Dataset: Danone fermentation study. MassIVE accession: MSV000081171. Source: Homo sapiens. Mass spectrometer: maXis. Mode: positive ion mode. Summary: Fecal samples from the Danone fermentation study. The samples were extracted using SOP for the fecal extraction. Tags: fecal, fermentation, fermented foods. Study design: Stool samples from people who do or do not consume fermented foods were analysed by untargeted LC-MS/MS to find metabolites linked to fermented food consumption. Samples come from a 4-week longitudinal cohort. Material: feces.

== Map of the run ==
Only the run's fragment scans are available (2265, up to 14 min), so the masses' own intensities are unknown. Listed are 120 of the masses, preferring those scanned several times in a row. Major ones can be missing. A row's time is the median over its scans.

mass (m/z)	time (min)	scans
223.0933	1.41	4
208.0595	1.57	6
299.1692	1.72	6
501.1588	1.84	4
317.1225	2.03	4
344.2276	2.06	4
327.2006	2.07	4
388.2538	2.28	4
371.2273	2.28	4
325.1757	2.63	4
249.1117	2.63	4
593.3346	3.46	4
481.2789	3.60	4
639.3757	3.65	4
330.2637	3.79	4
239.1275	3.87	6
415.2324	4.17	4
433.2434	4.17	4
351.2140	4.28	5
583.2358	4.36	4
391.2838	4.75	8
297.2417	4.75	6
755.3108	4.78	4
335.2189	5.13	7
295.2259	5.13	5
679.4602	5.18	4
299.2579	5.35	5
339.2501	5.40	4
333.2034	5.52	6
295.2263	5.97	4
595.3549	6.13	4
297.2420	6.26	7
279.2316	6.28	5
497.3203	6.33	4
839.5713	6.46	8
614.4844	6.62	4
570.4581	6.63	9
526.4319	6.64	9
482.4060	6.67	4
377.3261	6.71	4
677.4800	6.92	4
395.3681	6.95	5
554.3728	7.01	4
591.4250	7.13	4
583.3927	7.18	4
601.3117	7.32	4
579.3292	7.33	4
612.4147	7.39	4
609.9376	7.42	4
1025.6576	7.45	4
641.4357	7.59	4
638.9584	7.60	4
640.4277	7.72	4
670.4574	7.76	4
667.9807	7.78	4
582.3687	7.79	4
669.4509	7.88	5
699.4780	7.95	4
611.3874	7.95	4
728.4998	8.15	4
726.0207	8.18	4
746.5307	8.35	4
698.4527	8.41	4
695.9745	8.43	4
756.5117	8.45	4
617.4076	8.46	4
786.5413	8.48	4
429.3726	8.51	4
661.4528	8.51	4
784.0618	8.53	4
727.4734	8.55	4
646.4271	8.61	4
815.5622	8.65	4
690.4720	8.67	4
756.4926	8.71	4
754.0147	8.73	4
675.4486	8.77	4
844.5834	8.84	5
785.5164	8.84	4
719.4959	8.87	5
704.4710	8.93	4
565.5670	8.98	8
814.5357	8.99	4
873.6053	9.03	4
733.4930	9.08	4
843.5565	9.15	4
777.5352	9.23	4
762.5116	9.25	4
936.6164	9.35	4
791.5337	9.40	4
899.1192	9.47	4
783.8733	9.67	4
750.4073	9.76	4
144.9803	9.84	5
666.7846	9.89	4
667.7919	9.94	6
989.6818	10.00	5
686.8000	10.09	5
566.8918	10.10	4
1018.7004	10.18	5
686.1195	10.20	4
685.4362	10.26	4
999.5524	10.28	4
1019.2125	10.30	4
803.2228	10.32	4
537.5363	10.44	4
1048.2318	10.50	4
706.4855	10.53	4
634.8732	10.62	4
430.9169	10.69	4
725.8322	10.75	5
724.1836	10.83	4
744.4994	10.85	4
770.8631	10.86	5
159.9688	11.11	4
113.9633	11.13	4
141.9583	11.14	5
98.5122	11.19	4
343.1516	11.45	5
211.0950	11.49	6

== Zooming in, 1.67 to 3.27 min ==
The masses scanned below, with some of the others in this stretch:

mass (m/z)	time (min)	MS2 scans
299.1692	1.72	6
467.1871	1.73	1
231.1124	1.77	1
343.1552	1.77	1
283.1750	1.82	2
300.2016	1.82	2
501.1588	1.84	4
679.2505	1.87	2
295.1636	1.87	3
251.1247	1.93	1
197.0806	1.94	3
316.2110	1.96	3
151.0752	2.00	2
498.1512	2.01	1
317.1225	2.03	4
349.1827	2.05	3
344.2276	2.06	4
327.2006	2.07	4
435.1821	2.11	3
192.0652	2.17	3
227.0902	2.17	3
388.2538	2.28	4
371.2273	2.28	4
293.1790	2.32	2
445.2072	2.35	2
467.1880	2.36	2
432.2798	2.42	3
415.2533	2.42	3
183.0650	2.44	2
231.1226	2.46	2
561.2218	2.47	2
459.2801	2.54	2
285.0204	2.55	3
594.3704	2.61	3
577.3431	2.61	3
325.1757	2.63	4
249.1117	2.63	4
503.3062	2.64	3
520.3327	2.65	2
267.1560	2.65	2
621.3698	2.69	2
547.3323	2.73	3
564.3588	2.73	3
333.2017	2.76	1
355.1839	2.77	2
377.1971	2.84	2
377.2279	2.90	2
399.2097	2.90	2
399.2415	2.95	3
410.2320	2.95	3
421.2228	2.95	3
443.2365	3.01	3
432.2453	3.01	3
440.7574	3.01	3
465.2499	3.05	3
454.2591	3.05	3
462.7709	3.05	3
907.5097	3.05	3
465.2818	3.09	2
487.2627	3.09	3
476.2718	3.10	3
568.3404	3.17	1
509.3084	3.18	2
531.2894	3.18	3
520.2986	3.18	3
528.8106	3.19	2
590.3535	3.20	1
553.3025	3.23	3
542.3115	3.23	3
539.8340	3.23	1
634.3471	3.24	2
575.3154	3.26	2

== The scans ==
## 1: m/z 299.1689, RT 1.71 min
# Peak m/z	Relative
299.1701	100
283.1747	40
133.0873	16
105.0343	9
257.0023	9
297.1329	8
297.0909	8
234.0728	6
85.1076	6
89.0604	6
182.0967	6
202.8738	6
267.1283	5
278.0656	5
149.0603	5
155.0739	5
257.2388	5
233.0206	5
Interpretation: Small ions: 89.0604 C4H9O2+. No confident formula. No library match.

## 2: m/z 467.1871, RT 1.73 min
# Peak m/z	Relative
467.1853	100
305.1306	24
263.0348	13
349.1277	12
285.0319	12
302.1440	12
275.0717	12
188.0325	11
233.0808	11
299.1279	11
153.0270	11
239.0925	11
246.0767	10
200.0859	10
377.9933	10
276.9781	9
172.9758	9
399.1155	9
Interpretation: Best ion formula, uncertain: C21H32NaO10+. This scan alone may not settle the call.

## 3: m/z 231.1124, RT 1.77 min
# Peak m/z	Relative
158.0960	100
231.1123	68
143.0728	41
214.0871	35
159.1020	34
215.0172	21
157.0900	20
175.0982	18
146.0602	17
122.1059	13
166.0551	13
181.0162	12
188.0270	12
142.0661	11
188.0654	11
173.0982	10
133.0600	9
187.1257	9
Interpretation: Likely formula C13H14N2O2 ([M+H]+, ion C13H15N2O2+).
Chance of each structure for C13H14N2O2 [M+H]+: Tetrahydroharman-3-carboxylic acid, CC1NC(C(=O)O)Cc2c1[nH]c1ccccc21: 0.20; none of these: 0.80

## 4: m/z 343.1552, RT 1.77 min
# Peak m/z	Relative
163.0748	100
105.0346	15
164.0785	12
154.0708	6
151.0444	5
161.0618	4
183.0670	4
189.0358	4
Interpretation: [M+H]+ of C20H22O5; a weak lead is Di(propylene glycol) dibenzoate, CC(COCC(C)OC(=O)c1ccccc1)OC(=O)c1ccccc1 or something close to it. This scan alone may not settle the call.
Chance of each structure for C20H22O5 [M+H]+: Di(propylene glycol) dibenzoate, CC(COCC(C)OC(=O)c1ccccc1)OC(=O)c1ccccc1: 0.39; 2-(2-benzoyloxypropoxy)propyl benzoate, CC(COC(=O)c1ccccc1)OCC(C)OC(=O)c1ccccc1: 0.08; 3-(3-benzoyloxypropoxy)propyl benzoate, O=C(OCCCOCCCOC(=O)c1ccccc1)c1ccccc1: 0.07; none of these: 0.46

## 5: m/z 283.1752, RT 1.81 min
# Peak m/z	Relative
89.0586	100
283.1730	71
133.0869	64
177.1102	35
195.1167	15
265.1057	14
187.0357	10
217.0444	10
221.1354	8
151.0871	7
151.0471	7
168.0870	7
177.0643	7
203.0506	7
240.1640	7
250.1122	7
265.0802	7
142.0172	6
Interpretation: [M+H]+ of C12H26O7; best candidate, uncertain: Hexaethylene glycol, OCCOCCOCCOCCOCCOCCO.

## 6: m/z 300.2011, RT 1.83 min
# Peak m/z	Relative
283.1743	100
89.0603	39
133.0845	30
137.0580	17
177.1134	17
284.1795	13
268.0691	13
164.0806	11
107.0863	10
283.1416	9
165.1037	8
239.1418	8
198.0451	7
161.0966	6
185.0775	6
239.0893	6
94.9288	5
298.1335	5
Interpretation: Elutes with scan 5, and together they fit one molecule, C12H26O7, as [M+H]+ there and [M+NH4]+ here. Mass differences fit NH3 to 283.1743. [M+NH4]+ of C12H26O7; best candidate, uncertain: Hexaethylene glycol, OCCOCCOCCOCCOCCOCCO.
Chance of each structure for C12H26O7 [M+NH4]+: Hexaethylene glycol, OCCOCCOCCOCCOCCOCCO: 0.58; none of these: 0.42

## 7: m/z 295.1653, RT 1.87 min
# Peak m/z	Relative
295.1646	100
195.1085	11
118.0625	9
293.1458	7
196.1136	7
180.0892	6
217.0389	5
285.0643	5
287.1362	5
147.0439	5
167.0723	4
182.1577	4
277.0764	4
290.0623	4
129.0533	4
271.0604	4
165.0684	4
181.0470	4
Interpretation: Best ion formula, uncertain: C15H23N2O4+. This scan alone may not settle the call.

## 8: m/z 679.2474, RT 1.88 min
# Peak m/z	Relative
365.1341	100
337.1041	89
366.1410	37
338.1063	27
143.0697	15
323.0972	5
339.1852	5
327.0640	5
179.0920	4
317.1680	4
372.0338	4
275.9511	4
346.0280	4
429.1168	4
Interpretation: Best ion formula, uncertain: C35H35N8O5S+. This scan alone may not settle the call.
Chance of each structure for C35H34N8O5S [M+H]+: [C-]#[N+]C(=Cc1cc2c(s1)-c1ccc(N(C)CCOC(=O)NCc3ccc(COc4nc(N)nc5nc[nH]c45)cc3)cc1C2(C)C)C(=O)OC: 0.19; COC(=O)C(C#N)=Cc1cc2c(s1)-c1ccc(N(C)CCOC(=O)NCc3ccc(COc4nc(N)nc5nc[nH]c45)cc3)cc1C2(C)C: 0.10; none of these: 0.71

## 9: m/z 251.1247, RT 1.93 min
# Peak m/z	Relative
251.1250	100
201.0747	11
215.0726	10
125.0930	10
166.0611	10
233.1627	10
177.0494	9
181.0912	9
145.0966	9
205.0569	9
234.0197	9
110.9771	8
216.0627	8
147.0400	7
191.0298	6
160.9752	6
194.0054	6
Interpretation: Best ion formula, uncertain: C12H20NaO4+. This scan alone may not settle the call.

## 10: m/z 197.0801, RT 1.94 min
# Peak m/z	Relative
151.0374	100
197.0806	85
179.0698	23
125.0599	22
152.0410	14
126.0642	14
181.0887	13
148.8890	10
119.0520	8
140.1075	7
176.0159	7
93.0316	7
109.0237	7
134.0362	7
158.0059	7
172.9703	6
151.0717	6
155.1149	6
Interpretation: Mass differences fit H2O to 179.0698, C2H6O to 151.0374. Composition C10H13O4+; not identified further. This scan alone may not settle the call. Some main peaks are unassigned, so the spectrum may be mixed.

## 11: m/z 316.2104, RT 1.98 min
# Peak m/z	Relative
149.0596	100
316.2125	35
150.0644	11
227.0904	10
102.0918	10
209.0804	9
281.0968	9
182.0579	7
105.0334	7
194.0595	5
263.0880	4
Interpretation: Best ion formula, uncertain: C16H30NO5+. This scan alone may not settle the call.

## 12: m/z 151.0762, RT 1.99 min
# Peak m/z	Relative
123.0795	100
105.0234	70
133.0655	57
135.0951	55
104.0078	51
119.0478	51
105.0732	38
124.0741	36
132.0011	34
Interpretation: Mass differences fit H2O to 133.0655. Composition C9H11O2+; not identified further. This scan alone may not settle the call.

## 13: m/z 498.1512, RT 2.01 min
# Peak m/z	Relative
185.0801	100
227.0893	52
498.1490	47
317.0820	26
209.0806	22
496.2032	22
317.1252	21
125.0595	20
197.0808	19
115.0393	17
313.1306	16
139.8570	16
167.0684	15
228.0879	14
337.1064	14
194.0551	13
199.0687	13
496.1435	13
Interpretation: Small ions: 115.0393 C5H7O3+. No confident formula. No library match.

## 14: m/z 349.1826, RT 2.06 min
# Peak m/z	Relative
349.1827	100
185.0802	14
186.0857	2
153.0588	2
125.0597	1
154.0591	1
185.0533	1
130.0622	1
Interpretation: Likely heptaethylene glycol, OCCOCCOCCOCCOCCOCCOCCO or a close isomer (C14H30O8, [M+Na]+). Another ion of the same compound would help confirm this.

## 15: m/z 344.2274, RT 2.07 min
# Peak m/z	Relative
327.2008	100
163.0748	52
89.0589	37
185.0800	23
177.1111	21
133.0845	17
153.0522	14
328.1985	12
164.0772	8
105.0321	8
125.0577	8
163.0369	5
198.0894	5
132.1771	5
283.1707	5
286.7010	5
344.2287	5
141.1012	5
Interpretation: Elutes with scan 14, and the two masses fit one molecule, C14H30O8, as [M+Na]+ there and [M+NH4]+ here. Mass differences fit NH3 to 327.2008. [M+NH4]+ of C14H30O8; best candidate, uncertain: heptaethylene glycol, OCCOCCOCCOCCOCCOCCOCCO. This scan alone may not settle the call.
Chance of each structure for C14H30O8 [M+NH4]+: heptaethylene glycol, OCCOCCOCCOCCOCCOCCOCCO: 0.52; none of these: 0.48

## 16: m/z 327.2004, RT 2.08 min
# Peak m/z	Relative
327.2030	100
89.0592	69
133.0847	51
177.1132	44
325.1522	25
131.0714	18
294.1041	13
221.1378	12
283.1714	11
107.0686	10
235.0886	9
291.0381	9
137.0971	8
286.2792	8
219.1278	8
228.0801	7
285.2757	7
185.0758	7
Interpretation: Elutes with scan 14, and the two masses fit one molecule, C14H30O8, as [M+Na]+ there and [M+H]+ here. Peaks explained: 221.1378 C10H21O5+, 89.0592 C4H9O2+. [M+H]+ of C14H30O8; best candidate, uncertain: heptaethylene glycol, OCCOCCOCCOCCOCCOCCOCCO.

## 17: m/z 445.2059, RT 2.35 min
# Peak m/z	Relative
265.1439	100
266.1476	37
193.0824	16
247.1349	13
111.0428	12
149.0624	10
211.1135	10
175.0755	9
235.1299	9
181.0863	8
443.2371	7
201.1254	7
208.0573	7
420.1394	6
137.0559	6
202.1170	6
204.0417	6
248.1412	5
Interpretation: Mass differences fit C6H12O6 to 265.1439. Fragment formulas: 265.1439 C15H21O4+, 175.0755 C11H11O2+. Likely dihydrophaseic acid 4-O-glucoside, CC(C=CC1(O)C2(C)COC1(C)CC(OC1OC(CO)C(O)C(O)C1O)C2)=CC(=O)O or a close isomer (C21H32O10, [M+H]+). Class: Prenol lipids.

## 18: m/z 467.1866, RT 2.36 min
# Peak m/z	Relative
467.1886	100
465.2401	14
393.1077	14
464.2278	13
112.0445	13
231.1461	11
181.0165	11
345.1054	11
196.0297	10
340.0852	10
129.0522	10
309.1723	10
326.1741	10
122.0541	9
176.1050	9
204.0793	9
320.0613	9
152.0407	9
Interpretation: Comes out with scan 17, and together they fit one molecule, C21H32O10, as [M+H]+ there and [M+Na]+ here. That would make the ion C21H32NaO10+.

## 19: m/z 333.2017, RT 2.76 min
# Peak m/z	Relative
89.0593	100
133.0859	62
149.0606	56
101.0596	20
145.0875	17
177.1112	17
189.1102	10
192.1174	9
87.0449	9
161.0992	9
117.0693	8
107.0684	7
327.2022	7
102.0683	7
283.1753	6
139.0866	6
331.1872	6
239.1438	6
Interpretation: Small ions: 139.0866 C7H11N2O+, 133.0859 C6H13O3+, 117.0693 C9H9+, 89.0593 C4H9O2+. Possible markers: 133.0859 (polyethylene glycol unit), 89.0593 (polyethylene glycol unit). No confident formula. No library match.

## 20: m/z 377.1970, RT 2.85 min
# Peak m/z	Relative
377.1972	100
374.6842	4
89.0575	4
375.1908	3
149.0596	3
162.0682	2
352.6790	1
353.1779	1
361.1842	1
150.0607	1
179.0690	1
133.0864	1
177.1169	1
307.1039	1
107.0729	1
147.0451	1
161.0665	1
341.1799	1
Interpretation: Small ions: 133.0864 C6H13O3+. Possible markers: 133.0864 (polyethylene glycol unit). No confident formula. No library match.

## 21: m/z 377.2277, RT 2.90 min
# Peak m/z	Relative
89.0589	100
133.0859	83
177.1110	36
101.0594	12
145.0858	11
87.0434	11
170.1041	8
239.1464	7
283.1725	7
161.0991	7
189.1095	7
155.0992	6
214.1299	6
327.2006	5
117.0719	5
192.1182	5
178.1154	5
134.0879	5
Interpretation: Best ion formula, uncertain: C17H33N2O7+. The call may need more than this one scan.

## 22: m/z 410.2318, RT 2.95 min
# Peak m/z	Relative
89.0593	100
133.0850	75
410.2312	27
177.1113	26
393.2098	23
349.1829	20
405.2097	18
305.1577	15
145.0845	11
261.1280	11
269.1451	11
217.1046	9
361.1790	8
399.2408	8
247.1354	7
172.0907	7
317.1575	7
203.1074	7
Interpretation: Small ions: 89.0593 C4H9O2+. Possible markers: 89.0593 (polyethylene glycol unit). Ranked ion formulas (unconfirmed): C17H36N3O6S+, score 0.10. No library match.

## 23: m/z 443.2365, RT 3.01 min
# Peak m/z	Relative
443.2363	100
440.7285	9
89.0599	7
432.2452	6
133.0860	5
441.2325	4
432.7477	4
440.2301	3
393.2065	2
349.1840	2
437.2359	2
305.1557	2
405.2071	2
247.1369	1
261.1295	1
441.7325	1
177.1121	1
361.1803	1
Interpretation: Small ions: 133.0860 C6H13O3+, 89.0599 C4H9O2+. Possible markers: 133.0860 (polyethylene glycol unit), 89.0599 (polyethylene glycol unit). No confident formula. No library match.

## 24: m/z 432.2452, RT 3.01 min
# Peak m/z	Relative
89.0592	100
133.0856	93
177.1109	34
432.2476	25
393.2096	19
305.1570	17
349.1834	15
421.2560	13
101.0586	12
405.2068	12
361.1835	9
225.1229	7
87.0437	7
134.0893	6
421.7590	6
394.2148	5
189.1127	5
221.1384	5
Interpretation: Small ions: 89.0592 C4H9O2+, 87.0437 C4H7O2+. Possible markers: 89.0592 (polyethylene glycol unit). No confident formula. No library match.

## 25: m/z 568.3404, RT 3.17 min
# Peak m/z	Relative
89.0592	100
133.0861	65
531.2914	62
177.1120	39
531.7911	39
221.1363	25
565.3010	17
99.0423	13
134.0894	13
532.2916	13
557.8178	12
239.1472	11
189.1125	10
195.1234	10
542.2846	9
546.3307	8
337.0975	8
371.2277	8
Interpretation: Small ions: 133.0861 C6H13O3+, 89.0592 C4H9O2+. Possible markers: 133.0861 (polyethylene glycol unit), 89.0592 (polyethylene glycol unit). No confident formula. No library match.

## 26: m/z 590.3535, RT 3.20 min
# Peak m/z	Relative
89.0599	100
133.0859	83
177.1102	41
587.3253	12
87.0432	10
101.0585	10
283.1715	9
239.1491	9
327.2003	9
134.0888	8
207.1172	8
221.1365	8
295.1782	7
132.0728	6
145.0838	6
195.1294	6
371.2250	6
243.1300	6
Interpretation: Small ions: 133.0859 C6H13O3+, 89.0599 C4H9O2+, 87.0432 C4H7O2+. Possible markers: 133.0859 (polyethylene glycol unit), 89.0599 (polyethylene glycol unit). No confident formula. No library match.

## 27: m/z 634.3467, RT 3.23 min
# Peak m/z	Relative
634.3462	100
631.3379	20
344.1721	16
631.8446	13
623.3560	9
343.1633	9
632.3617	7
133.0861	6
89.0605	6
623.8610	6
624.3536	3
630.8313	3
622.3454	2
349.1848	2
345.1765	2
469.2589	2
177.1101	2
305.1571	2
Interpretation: Small ions: 133.0861 C6H13O3+, 89.0605 C4H9O2+. Possible markers: 133.0861 (polyethylene glycol unit), 89.0605 (polyethylene glycol unit). No confident formula. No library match.

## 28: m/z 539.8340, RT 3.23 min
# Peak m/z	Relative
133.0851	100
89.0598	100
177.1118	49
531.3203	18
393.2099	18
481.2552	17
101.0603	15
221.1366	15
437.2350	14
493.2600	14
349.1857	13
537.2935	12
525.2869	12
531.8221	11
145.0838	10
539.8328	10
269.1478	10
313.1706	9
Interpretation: Small ions: 101.0603 C5H9O2+, 89.0598 C4H9O2+. Possible markers: 89.0598 (polyethylene glycol unit). No confident formula. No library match.

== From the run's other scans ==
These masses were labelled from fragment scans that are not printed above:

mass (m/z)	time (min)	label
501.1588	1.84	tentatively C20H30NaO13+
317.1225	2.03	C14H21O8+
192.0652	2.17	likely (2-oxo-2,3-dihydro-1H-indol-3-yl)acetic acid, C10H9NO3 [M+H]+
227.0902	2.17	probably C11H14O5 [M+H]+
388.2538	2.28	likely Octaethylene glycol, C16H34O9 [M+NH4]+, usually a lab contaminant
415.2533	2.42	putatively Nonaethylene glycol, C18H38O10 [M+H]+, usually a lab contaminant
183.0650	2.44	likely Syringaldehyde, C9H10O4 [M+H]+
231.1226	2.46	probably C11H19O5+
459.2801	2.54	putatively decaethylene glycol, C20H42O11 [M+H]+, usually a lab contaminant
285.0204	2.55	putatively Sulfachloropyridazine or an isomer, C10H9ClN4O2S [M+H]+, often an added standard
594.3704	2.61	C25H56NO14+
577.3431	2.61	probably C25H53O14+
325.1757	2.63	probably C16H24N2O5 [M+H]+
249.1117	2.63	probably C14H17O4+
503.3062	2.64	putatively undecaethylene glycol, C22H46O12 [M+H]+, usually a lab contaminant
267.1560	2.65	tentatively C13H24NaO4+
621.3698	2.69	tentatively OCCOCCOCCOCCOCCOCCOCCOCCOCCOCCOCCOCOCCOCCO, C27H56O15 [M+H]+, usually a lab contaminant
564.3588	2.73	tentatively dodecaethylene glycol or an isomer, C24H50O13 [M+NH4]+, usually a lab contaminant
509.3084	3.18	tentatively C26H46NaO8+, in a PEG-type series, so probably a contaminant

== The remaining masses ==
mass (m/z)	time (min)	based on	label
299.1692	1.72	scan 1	unknown
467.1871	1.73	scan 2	tentatively C21H32NaO10+
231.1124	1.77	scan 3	probably C13H14N2O2 [M+H]+
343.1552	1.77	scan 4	tentatively Di(propylene glycol) dibenzoate or an isomer, C20H22O5 [M+H]+, usually a lab contaminant
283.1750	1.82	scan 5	tentatively Hexaethylene glycol, C12H26O7 [M+H]+, usually a lab contaminant
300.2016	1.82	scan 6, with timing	probably [M+NH4]+ of the molecule that gives 283.1750 (tentatively Hexaethylene glycol), usually a lab contaminant
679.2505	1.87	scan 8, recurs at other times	tentatively C35H35N8O5S+ (perhaps background, or a peak's tail)
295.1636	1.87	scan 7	tentatively C15H23N2O4+
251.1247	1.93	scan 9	tentatively C12H20NaO4+
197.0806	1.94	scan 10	probably C10H13O4+ (the spectrum may be mixed)
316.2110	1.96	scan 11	tentatively C16H30NO5+
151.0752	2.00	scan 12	probably C9H11O2+
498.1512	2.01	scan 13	unknown
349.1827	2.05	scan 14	likely heptaethylene glycol or an isomer, C14H30O8 [M+Na]+, usually a lab contaminant
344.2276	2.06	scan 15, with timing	probably [M+NH4]+ of the molecule that gives 349.1827 (likely heptaethylene glycol or an isomer), usually a lab contaminant
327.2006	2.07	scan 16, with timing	probably [M+H]+ of the molecule that gives 349.1827 (likely heptaethylene glycol or an isomer), usually a lab contaminant
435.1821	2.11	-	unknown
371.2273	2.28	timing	probably [M+H]+ of the molecule that gives 388.2538 (likely Octaethylene glycol), usually a lab contaminant
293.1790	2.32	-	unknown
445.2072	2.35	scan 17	likely dihydrophaseic acid 4-O-glucoside or an isomer, C21H32O10 [M+H]+
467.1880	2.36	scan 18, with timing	probably [M+Na]+ of the molecule that gives 445.2072 (likely dihydrophaseic acid 4-O-glucoside or an isomer)
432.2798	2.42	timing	probably [M+NH4]+ of the molecule that gives 415.2533 (putatively Nonaethylene glycol), usually a lab contaminant
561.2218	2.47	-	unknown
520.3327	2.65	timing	probably [M+NH4]+ of the molecule that gives 503.3062 (putatively undecaethylene glycol), usually a lab contaminant
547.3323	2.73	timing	probably [M+H]+ of the molecule that gives 564.3588 (tentatively dodecaethylene glycol or an isomer), usually a lab contaminant
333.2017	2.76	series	likely an ethoxylated polymer, one of a series 44.026 Da apart in neutral mass
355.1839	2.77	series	likely an ethoxylated polymer, one of a series 44.026 Da apart in neutral mass
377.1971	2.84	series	likely an ethoxylated polymer, one of a series 44.026 Da apart in neutral mass
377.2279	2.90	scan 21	tentatively C17H33N2O7+
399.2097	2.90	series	likely an ethoxylated polymer, one of a series 44.026 Da apart in neutral mass
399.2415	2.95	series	likely an ethoxylated polymer, one of a series 44.026 Da apart in neutral mass
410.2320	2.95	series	likely an ethoxylated polymer, one of a series 44.026 Da apart in neutral mass
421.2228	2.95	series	likely an ethoxylated polymer, one of a series 44.026 Da apart in neutral mass
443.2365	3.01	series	likely an ethoxylated polymer, one of a series 44.026 Da apart in neutral mass
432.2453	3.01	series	likely an ethoxylated polymer, one of a series 44.026 Da apart in neutral mass
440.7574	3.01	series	likely an ethoxylated polymer, one of a series 44.026 Da apart in neutral mass
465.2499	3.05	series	likely an ethoxylated polymer, one of a series 44.026 Da apart in neutral mass
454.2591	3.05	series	likely an ethoxylated polymer, one of a series 44.026 Da apart in neutral mass
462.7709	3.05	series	likely an ethoxylated polymer, one of a series 44.026 Da apart in neutral mass
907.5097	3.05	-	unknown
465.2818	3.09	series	likely an ethoxylated polymer, one of a series 44.026 Da apart in neutral mass
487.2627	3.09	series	likely an ethoxylated polymer, one of a series 44.026 Da apart in neutral mass
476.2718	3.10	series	likely an ethoxylated polymer, one of a series 44.026 Da apart in neutral mass
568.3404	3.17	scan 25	unknown
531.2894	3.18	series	likely an ethoxylated polymer, one of a series 44.026 Da apart in neutral mass
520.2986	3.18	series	likely an ethoxylated polymer, one of a series 44.026 Da apart in neutral mass
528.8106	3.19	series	likely an ethoxylated polymer, one of a series 44.026 Da apart in neutral mass
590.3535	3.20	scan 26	unknown
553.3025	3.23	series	likely an ethoxylated polymer, one of a series 44.026 Da apart in neutral mass
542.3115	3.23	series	likely an ethoxylated polymer, one of a series 44.026 Da apart in neutral mass
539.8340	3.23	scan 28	unknown
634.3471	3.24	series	likely an ethoxylated polymer, one of a series 44.026 Da apart in neutral mass
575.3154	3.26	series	likely an ethoxylated polymer, one of a series 44.026 Da apart in neutral mass

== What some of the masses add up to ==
- At 1.82 min, 2 masses probably come from one molecule, tentatively Hexaethylene glycol (C12H26O7), usually a lab contaminant: 283.1750 [M+H]+ and 300.2016 [M+NH4]+.
- At 2.05 min, 3 masses probably come from one molecule, likely heptaethylene glycol or an isomer (C14H30O8), usually a lab contaminant: 349.1827 [M+Na]+, 327.2006 [M+H]+ and 344.2276 [M+NH4]+.
- At 2.28 min, 2 masses probably come from one molecule, likely Octaethylene glycol (C16H34O9), usually a lab contaminant: 388.2538 [M+NH4]+ and 371.2273 [M+H]+.
- At 2.35 min, 2 masses probably come from one molecule, likely dihydrophaseic acid 4-O-glucoside or an isomer (C21H32O10): 445.2072 [M+H]+ and 467.1880 [M+Na]+.
- At 2.42 min, 2 masses probably come from one molecule, putatively Nonaethylene glycol (C18H38O10), usually a lab contaminant: 415.2533 [M+H]+ and 432.2798 [M+NH4]+.
- At 2.64 min, 2 masses probably come from one molecule, putatively undecaethylene glycol (C22H46O12), usually a lab contaminant: 503.3062 [M+H]+ and 520.3327 [M+NH4]+.
- At 2.73 min, 2 masses probably come from one molecule, tentatively dodecaethylene glycol or an isomer (C24H50O13), usually a lab contaminant: 564.3588 [M+NH4]+ and 547.3323 [M+H]+.